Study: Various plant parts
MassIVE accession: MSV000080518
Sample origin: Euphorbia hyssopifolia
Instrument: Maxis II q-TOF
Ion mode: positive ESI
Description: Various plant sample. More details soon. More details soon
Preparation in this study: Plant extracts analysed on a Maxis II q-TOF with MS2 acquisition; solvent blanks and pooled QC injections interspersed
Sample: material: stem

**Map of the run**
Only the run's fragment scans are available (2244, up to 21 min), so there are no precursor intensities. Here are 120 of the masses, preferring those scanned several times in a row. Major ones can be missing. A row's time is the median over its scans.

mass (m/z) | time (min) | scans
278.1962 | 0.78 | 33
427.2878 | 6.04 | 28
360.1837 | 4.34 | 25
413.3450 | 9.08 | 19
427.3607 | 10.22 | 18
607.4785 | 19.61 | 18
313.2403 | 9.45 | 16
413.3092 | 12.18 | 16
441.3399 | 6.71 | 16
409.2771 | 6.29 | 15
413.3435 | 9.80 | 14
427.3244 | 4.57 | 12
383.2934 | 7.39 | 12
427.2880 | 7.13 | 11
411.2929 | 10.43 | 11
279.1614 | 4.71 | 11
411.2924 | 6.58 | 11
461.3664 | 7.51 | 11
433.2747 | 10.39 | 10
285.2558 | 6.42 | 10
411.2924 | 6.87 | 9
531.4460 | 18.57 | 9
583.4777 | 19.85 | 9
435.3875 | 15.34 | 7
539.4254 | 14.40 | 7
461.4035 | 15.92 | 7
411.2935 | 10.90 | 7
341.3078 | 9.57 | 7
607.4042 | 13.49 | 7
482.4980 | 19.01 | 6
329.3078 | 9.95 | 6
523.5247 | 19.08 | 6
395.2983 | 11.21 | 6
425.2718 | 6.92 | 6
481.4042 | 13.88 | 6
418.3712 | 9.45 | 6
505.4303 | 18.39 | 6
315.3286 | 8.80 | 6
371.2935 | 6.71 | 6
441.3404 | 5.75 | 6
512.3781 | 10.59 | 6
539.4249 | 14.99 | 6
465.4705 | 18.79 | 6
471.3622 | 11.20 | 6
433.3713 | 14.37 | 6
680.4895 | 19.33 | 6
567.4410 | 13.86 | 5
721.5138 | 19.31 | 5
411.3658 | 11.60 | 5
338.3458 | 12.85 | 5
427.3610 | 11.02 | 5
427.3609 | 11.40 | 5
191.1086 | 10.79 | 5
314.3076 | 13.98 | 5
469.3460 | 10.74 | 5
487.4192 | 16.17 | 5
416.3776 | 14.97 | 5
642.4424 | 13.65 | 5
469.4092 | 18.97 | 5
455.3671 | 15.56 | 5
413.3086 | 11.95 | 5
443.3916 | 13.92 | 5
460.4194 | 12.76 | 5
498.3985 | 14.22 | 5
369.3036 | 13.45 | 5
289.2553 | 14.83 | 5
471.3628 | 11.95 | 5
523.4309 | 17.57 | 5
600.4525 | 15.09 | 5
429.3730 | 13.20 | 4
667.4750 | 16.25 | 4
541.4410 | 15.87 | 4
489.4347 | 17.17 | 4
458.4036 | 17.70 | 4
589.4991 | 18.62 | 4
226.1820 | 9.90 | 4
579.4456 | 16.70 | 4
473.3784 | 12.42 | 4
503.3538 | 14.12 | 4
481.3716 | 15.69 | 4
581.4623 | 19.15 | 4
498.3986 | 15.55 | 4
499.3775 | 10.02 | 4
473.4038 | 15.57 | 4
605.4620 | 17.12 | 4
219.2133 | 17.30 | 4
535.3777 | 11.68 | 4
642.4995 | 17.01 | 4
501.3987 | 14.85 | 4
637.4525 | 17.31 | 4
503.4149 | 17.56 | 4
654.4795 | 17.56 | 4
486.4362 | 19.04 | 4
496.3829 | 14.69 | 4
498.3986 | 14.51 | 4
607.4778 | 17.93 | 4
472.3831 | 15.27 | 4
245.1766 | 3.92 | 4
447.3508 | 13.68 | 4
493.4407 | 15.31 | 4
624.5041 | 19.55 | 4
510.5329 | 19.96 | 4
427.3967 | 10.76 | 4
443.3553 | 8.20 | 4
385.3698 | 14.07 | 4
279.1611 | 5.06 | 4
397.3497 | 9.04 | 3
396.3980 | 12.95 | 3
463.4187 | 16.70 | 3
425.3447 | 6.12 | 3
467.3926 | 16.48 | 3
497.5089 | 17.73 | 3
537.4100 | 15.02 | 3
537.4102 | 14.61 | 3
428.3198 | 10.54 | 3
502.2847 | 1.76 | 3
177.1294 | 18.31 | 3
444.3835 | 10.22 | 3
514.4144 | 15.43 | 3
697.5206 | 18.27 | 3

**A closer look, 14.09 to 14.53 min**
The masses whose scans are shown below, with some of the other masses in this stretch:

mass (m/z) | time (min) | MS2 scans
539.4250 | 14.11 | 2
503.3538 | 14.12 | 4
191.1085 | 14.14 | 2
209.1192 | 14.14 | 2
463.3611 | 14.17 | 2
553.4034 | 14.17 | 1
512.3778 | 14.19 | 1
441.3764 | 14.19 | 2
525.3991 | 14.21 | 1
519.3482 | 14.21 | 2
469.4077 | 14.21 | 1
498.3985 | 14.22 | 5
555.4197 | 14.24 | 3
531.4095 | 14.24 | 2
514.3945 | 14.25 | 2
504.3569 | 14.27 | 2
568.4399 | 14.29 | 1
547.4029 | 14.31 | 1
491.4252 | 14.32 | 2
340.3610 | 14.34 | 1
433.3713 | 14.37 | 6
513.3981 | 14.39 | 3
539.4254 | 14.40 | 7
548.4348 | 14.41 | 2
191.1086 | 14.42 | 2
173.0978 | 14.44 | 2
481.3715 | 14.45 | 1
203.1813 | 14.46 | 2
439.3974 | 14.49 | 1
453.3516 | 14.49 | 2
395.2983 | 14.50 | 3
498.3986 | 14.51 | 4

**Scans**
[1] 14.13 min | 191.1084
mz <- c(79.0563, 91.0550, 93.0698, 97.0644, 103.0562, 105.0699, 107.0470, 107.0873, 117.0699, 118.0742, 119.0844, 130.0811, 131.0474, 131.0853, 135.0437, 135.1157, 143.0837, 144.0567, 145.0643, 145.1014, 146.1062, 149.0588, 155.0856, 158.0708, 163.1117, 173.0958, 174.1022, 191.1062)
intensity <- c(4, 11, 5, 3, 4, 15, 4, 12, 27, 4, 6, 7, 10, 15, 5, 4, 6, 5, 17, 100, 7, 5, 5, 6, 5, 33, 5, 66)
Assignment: The ion is C12H15O2+.
Peak assignments: 91.0550: C7H7+ | 93.0698: C7H9+ | 105.0699: C8H9+ | 117.0699: C9H9+ | 131.0853: C10H11+ | 135.0437: C8H7O2+ | 145.0643: C10H9O+ | 145.1014: C11H13+ | 155.0856: C12H11+ | 163.1117: C11H15O+ | 173.0958: C12H13O+ | 191.1062: precursor

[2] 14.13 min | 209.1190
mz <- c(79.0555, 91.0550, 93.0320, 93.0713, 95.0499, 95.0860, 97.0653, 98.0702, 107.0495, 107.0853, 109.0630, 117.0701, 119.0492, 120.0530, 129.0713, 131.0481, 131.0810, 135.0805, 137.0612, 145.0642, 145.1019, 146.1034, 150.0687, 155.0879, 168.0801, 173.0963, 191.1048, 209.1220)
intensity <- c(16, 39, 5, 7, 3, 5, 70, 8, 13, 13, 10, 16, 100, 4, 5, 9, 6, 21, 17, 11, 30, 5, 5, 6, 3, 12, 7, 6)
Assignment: The ion is C12H17O3+.
Chance of each structure for C12H16O3 [M+H]+: CCC(=O)CCC=CC1CC=CC(=O)O1 (in silico) 0.12 | other 0.88
Peak assignments: 91.0550: C7H7+ | 95.0860: C7H11+ | 97.0653: C6H9O+ | 107.0495: C7H7O+ | 107.0853: C8H11+ | 117.0701: C9H9+ | 119.0492: C8H7O+ | 135.0805: C9H11O+ | 145.0642: C10H9O+ | 145.1019: C11H13+ | 173.0963: C12H13O+

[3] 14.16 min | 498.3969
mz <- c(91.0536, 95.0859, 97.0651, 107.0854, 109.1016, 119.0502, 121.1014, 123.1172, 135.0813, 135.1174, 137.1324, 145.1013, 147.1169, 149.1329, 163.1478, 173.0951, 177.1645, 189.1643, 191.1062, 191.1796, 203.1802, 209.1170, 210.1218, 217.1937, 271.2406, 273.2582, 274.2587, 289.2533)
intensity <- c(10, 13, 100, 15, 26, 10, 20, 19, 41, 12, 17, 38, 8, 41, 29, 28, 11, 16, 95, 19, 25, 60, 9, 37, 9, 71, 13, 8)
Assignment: Ion C32H52NO3+, likely [M+NH4]+ of C32H48O3; structure open. Class: Prenol lipids.
Peak assignments: 91.0536: C7H7+ | 95.0859: C7H11+ | 97.0651: C6H9O+ | 107.0854: C8H11+ | 109.1016: C8H13+ | 119.0502: C8H7O+ | 123.1172: C9H15+ | 135.0813: C9H11O+ | 135.1174: C10H15+ | 137.1324: C10H17+ | 145.1013: C11H13+ | 163.1478: C12H19+ | 177.1645: C13H21+ | 189.1643: C14H21+ | 191.1062: C12H15O2+ | 191.1796: C14H23+ | 203.1802: C15H23+ | 209.1170: C12H17O3+ | 273.2582: C20H33+ | 289.2533: C20H33O+

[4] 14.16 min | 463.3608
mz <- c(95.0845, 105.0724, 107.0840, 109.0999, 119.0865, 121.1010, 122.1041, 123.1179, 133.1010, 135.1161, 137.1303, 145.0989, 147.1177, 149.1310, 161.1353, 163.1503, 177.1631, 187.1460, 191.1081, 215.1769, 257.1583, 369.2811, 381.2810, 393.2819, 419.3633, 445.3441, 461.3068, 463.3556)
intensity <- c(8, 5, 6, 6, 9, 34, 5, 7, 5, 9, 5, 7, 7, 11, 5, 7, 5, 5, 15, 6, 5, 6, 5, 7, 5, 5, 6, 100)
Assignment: Ion C30H48NaO2+, likely [M+Na]+ of C30H48O2; structure open. This ion alone may not settle the call.
Peak assignments: 119.0865: C9H11+ | 123.1179: C9H15+ | 133.1010: C10H13+ | 135.1161: C10H15+ | 177.1631: C13H21+ | 445.3441: C30H46NaO+ | 463.3556: precursor

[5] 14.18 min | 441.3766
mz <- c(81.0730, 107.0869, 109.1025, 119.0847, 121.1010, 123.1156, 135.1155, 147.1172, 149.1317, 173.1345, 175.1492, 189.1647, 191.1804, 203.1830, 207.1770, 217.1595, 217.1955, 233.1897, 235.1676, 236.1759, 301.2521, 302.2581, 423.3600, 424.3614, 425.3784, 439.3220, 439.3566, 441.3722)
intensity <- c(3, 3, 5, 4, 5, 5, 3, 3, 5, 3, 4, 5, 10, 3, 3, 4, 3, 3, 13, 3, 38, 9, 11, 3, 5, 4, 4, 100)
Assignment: Ion C30H49O2+, likely [M+H]+ of C30H48O2; structure open. Class: Prenol lipids.
Peak assignments: 119.0847: C9H11+ | 175.1492: C13H19+ | 189.1647: C14H21+ | 191.1804: C14H23+ | 217.1595: C15H21O+ | 217.1955: C16H25+ | 233.1897: C16H25O+ | 301.2521: C21H33O+ | 441.3722: precursor

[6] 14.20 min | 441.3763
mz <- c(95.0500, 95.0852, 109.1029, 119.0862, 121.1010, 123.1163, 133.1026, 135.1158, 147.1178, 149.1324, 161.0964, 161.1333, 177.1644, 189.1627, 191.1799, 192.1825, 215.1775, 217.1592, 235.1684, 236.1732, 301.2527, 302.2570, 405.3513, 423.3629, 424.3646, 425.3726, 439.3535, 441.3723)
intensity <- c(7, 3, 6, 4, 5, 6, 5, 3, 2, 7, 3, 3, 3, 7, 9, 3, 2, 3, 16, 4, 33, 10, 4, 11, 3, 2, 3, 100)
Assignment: The ion is C30H49O2+. Class: Prenol lipids.
Peak assignments: 95.0500: C6H7O+ | 95.0852: C7H11+ | 119.0862: C9H11+ | 123.1163: C9H15+ | 161.0964: C11H13O+ | 161.1333: C12H17+ | 177.1644: C13H21+ | 191.1799: C14H23+ | 217.1592: C15H21O+ | 235.1684: C15H23O2+ | 301.2527: C21H33O+ | 405.3513: C30H45+ | 423.3629: C30H47O+ | 441.3723: precursor

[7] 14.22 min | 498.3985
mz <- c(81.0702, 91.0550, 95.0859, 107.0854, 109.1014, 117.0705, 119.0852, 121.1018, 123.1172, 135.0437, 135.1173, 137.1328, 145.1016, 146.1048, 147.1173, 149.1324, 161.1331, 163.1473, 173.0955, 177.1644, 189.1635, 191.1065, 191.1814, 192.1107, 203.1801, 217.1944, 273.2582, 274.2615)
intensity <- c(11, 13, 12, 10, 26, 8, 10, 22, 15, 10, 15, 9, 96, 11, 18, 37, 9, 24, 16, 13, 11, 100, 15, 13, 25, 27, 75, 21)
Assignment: Ion C32H52NO3+, likely [M+NH4]+ of C32H48O3; structure open. Class: Prenol lipids.
Peak assignments: 81.0702: C6H9+ | 91.0550: C7H7+ | 95.0859: C7H11+ | 107.0854: C8H11+ | 109.1014: C8H13+ | 117.0705: C9H9+ | 119.0852: C9H11+ | 123.1172: C9H15+ | 135.0437: C8H7O2+ | 135.1173: C10H15+ | 137.1328: C10H17+ | 145.1016: C11H13+ | 161.1331: C12H17+ | 173.0955: C12H13O+ | 177.1644: C13H21+ | 189.1635: C14H21+ | 191.1065: C12H15O2+ | 203.1801: C15H23+ | 217.1944: C16H25+ | 273.2582: C20H33+

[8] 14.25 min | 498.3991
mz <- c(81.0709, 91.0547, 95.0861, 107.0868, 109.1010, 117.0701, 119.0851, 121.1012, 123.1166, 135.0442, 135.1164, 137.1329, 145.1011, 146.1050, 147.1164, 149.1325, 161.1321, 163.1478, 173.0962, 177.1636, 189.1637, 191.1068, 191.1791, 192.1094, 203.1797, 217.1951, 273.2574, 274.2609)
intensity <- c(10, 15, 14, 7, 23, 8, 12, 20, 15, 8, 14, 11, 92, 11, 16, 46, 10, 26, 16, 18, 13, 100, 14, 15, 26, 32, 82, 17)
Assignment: Ion C32H52NO3+, likely [M+NH4]+ of C32H48O3; structure open. Class: Prenol lipids.
Peak assignments: 81.0709: C6H9+ | 91.0547: C7H7+ | 95.0861: C7H11+ | 109.1010: C8H13+ | 117.0701: C9H9+ | 119.0851: C9H11+ | 123.1166: C9H15+ | 135.0442: C8H7O2+ | 135.1164: C10H15+ | 137.1329: C10H17+ | 145.1011: C11H13+ | 161.1321: C12H17+ | 163.1478: C12H19+ | 173.0962: C12H13O+ | 177.1636: C13H21+ | 189.1637: C14H21+ | 191.1068: C12H15O2+ | 191.1791: C14H23+ | 203.1797: C15H23+ | 217.1951: C16H25+ | 273.2574: C20H33+

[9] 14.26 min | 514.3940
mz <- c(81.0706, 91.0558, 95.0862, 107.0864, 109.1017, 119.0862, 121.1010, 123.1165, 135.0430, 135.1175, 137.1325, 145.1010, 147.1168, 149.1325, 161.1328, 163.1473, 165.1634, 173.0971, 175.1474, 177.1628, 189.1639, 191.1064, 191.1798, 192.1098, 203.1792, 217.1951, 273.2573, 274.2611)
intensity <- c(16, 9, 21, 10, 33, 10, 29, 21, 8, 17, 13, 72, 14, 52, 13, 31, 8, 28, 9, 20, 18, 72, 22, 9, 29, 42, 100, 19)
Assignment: Ion C32H52NO4+, likely [M+NH4]+ of C32H48O4; structure open.
Peak assignments: 81.0706: C6H9+ | 95.0862: C7H11+ | 107.0864: C8H11+ | 109.1017: C8H13+ | 119.0862: C9H11+ | 123.1165: C9H15+ | 135.1175: C10H15+ | 137.1325: C10H17+ | 145.1010: C11H13+ | 161.1328: C12H17+ | 165.1634: C12H21+ | 173.0971: C12H13O+ | 175.1474: C13H19+ | 189.1639: C14H21+ | 191.1064: C12H15O2+ | 191.1798: C14H23+ | 203.1792: C15H23+ | 217.1951: C16H25+ | 273.2573: C20H33+

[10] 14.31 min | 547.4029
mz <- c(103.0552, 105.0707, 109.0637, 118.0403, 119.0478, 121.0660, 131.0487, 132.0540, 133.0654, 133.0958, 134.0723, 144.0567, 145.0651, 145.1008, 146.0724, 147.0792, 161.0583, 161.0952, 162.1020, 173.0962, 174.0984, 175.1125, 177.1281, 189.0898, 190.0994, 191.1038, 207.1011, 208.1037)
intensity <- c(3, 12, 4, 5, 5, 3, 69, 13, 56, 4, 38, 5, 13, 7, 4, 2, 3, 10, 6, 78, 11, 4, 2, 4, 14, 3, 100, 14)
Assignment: By mass alone: 162.1020 C9H12N3+, 145.1008 C11H13+, 105.0707 C8H9+. Formula: undetermined. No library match.

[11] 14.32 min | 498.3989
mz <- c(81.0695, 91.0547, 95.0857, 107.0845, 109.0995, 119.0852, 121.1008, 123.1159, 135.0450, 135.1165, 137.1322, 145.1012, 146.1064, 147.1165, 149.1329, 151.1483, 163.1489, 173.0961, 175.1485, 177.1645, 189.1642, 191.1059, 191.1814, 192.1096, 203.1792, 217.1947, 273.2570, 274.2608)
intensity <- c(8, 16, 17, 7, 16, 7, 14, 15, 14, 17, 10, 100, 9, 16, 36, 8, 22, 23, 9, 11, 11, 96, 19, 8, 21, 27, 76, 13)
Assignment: Ion C32H52NO3+, likely [M+NH4]+ of C32H48O3; structure open. Class: Prenol lipids.
Peak assignments: 81.0695: C6H9+ | 91.0547: C7H7+ | 95.0857: C7H11+ | 119.0852: C9H11+ | 135.0450: C8H7O2+ | 135.1165: C10H15+ | 137.1322: C10H17+ | 145.1012: C11H13+ | 151.1483: C11H19+ | 163.1489: C12H19+ | 173.0961: C12H13O+ | 175.1485: C13H19+ | 177.1645: C13H21+ | 189.1642: C14H21+ | 203.1792: C15H23+ | 217.1947: C16H25+ | 273.2570: C20H33+

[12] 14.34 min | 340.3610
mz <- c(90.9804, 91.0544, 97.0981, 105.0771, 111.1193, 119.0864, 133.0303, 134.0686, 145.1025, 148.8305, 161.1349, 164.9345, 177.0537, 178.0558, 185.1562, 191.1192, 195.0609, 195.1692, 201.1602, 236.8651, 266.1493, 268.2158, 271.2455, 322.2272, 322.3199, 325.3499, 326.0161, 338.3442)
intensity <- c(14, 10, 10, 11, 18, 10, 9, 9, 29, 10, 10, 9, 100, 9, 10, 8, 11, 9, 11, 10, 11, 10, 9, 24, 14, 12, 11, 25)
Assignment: By mass alone: 119.0864 C9H11+, 91.0544 C7H7+. Formula: undetermined. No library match.

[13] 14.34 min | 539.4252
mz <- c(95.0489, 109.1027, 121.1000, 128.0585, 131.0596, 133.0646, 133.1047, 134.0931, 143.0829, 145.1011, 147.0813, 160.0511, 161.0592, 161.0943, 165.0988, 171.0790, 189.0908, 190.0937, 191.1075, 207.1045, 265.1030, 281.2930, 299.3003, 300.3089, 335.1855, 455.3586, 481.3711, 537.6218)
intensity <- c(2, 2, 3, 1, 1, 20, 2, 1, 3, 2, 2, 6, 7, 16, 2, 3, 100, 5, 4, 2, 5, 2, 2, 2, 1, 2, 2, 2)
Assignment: The ion is C34H55N2O3+. This ion alone may not settle the call.
Peak assignments: 133.0646: C9H9O+ | 161.0592: C10H9O2+ | 189.0908: C12H13O2+

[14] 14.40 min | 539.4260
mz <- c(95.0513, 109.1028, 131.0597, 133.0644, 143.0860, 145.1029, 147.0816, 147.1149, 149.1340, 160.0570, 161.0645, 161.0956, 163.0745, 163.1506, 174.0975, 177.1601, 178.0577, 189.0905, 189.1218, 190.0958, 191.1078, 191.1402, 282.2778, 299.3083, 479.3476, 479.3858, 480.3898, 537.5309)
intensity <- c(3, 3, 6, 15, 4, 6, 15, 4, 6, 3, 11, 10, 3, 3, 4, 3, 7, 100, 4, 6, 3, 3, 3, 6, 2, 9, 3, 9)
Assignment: The ion is C34H55N2O3+. This ion alone may not settle the call.
Peak assignments: 131.0597: C8H7N2+ | 133.0644: C9H9O+ | 147.0816: C10H11O+ | 161.0956: C11H13O+ | 189.0905: C12H13O2+

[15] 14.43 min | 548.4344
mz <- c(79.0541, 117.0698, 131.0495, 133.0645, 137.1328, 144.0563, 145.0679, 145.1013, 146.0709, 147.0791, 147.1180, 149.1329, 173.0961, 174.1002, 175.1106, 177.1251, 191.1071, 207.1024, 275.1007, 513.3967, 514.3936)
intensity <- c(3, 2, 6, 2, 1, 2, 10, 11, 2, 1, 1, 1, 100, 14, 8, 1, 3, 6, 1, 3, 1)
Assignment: Ion formula probably C33H58NO5+.
Peak assignments: 131.0495: C9H7O+ | 145.1013: C11H13+ | 173.0961: C12H13O+ | 207.1024: C12H15O3+

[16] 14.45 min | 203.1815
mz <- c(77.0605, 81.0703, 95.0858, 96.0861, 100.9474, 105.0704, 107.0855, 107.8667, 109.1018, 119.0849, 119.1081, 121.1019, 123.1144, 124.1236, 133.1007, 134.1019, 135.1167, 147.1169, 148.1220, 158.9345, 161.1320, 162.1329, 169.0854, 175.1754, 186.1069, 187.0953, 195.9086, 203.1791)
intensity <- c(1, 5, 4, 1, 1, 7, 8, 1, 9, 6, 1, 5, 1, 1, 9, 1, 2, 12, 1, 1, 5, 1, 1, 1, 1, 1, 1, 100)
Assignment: The ion is C15H23+.
Peak assignments: 81.0703: C6H9+ | 95.0858: C7H11+ | 105.0704: C8H9+ | 107.0855: C8H11+ | 109.1018: C8H13+ | 119.0849: C9H11+ | 133.1007: C10H13+ | 135.1167: C10H15+ | 161.1320: C12H17+ | 203.1791: precursor

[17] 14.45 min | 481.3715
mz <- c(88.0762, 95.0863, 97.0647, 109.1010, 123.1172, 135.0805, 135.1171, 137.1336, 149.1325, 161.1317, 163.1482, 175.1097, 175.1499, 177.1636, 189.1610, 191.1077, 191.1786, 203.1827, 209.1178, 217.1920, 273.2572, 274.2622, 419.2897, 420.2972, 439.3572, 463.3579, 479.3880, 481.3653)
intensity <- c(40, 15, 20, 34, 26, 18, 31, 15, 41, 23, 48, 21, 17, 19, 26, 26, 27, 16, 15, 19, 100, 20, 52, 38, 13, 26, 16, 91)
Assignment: Ion formula probably C30H50NaO3+. This ion alone may not settle the call.
Peak assignments: 95.0863: C7H11+ | 97.0647: C6H9O+ | 109.1010: C8H13+ | 123.1172: C9H15+ | 135.0805: C9H11O+ | 135.1171: C10H15+ | 137.1336: C10H17+ | 161.1317: C12H17+ | 163.1482: C12H19+ | 175.1097: C10H16NaO+ | 177.1636: C13H21+ | 191.1077: C12H15O2+ | 209.1178: C12H17O3+ | 273.2572: C20H33+ | 481.3653: precursor

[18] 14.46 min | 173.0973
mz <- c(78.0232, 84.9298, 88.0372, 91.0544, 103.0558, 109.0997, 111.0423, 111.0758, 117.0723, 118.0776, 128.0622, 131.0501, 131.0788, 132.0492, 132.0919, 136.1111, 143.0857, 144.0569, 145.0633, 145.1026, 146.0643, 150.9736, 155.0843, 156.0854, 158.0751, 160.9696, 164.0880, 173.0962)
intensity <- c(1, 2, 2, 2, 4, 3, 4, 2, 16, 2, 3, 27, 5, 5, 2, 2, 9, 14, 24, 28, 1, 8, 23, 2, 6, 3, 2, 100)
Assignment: Ion formula probably C12H13O+. This ion alone may not settle the call.

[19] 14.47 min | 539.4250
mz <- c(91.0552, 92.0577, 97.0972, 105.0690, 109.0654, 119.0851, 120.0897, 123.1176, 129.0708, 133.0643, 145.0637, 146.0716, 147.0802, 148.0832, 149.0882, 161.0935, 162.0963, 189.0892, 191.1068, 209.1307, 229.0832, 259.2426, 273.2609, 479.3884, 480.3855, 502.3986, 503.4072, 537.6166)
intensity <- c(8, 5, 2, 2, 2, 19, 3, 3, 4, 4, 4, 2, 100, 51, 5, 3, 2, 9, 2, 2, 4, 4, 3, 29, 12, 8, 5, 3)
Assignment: The ion is C34H55N2O3+. This ion alone may not settle the call.
Peak assignments: 91.0552: C7H7+ | 119.0851: C9H11+ | 129.0708: C10H9+ | 133.0643: C9H9O+ | 147.0802: C10H11O+ | 259.2426: C19H31+ | 479.3884: C33H51O2+ | 480.3855: C32H50NO2+

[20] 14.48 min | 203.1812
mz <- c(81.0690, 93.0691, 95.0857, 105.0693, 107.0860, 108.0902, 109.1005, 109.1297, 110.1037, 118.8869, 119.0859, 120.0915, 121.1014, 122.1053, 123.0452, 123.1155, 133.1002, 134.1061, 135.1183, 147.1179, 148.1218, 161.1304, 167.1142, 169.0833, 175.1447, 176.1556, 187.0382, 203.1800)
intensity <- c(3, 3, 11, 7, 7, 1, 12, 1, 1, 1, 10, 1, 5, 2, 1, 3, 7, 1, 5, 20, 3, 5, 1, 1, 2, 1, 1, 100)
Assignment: The ion is C15H23+. Possibly formed in the source.
Peak assignments: 81.0690: C6H9+ | 93.0691: C7H9+ | 95.0857: C7H11+ | 105.0693: C8H9+ | 107.0860: C8H11+ | 109.1005: C8H13+ | 119.0859: C9H11+ | 203.1800: precursor

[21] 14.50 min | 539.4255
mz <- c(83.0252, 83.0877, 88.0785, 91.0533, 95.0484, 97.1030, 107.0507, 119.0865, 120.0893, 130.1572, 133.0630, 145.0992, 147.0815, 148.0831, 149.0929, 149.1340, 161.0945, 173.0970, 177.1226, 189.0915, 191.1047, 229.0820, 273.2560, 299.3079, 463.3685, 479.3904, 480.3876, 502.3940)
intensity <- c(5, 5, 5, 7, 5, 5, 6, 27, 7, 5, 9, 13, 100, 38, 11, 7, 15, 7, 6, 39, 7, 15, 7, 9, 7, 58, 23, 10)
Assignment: The ion is C34H55N2O3+. This ion alone may not settle the call.
Peak assignments: 95.0484: C6H7O+ | 119.0865: C9H11+ | 147.0815: C10H11O+ | 149.0929: C5H13N2O3+ | 173.0970: C12H13O+ | 177.1226: C7H17N2O3+ | 189.0915: C12H13O2+ | 463.3685: C31H47N2O+ | 479.3904: C33H51O2+

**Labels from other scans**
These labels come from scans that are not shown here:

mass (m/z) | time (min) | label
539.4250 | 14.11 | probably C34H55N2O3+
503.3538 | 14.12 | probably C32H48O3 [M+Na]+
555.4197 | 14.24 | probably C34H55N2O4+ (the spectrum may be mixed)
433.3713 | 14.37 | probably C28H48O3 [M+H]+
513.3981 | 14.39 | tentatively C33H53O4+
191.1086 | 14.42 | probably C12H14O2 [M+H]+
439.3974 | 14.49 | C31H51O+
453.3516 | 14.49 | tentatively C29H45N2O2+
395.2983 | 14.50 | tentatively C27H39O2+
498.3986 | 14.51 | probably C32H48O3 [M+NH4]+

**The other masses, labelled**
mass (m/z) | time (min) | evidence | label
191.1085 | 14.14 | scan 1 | C12H15O2+
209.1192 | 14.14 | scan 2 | C12H17O3+
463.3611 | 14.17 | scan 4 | probably C30H48O2 [M+Na]+
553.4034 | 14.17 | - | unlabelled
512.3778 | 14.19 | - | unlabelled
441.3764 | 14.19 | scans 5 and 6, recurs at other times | probably C30H48O2 [M+H]+ (perhaps background, or a peak's tail)
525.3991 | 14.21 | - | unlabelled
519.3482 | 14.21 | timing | probably [M+Na]+ of the molecule that gives 514.3945 (C32H48O4)
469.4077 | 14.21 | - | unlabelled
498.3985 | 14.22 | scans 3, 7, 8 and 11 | probably C32H48O3 [M+NH4]+
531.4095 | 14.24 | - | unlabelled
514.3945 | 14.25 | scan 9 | probably C32H48O4 [M+NH4]+
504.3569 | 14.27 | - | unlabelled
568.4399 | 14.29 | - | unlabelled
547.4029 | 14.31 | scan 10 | unlabelled
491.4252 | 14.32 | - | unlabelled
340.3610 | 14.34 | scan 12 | unlabelled
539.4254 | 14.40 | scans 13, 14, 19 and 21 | probably C34H55N2O3+
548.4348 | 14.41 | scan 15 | tentatively C33H58NO5+
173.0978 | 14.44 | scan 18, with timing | probably [M+H-H2O]+ of the molecule that gives 191.1086 (C12H14O2)
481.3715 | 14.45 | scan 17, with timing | tentatively C30H50NaO3+, though it may just be [M+H]+ of the molecule that gives 498.3986 (C32H48O3)
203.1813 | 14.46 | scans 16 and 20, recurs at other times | C15H23+ (perhaps background, or a peak's tail)

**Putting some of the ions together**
- At 14.25 min, 2 masses probably come from one molecule, C32H48O4: 514.3945 [M+NH4]+ and 519.3482 [M+Na]+.
- At 14.42 min, 2 masses probably come from one molecule, C12H14O2: 191.1086 [M+H]+ and 173.0978 [M+H-H2O]+.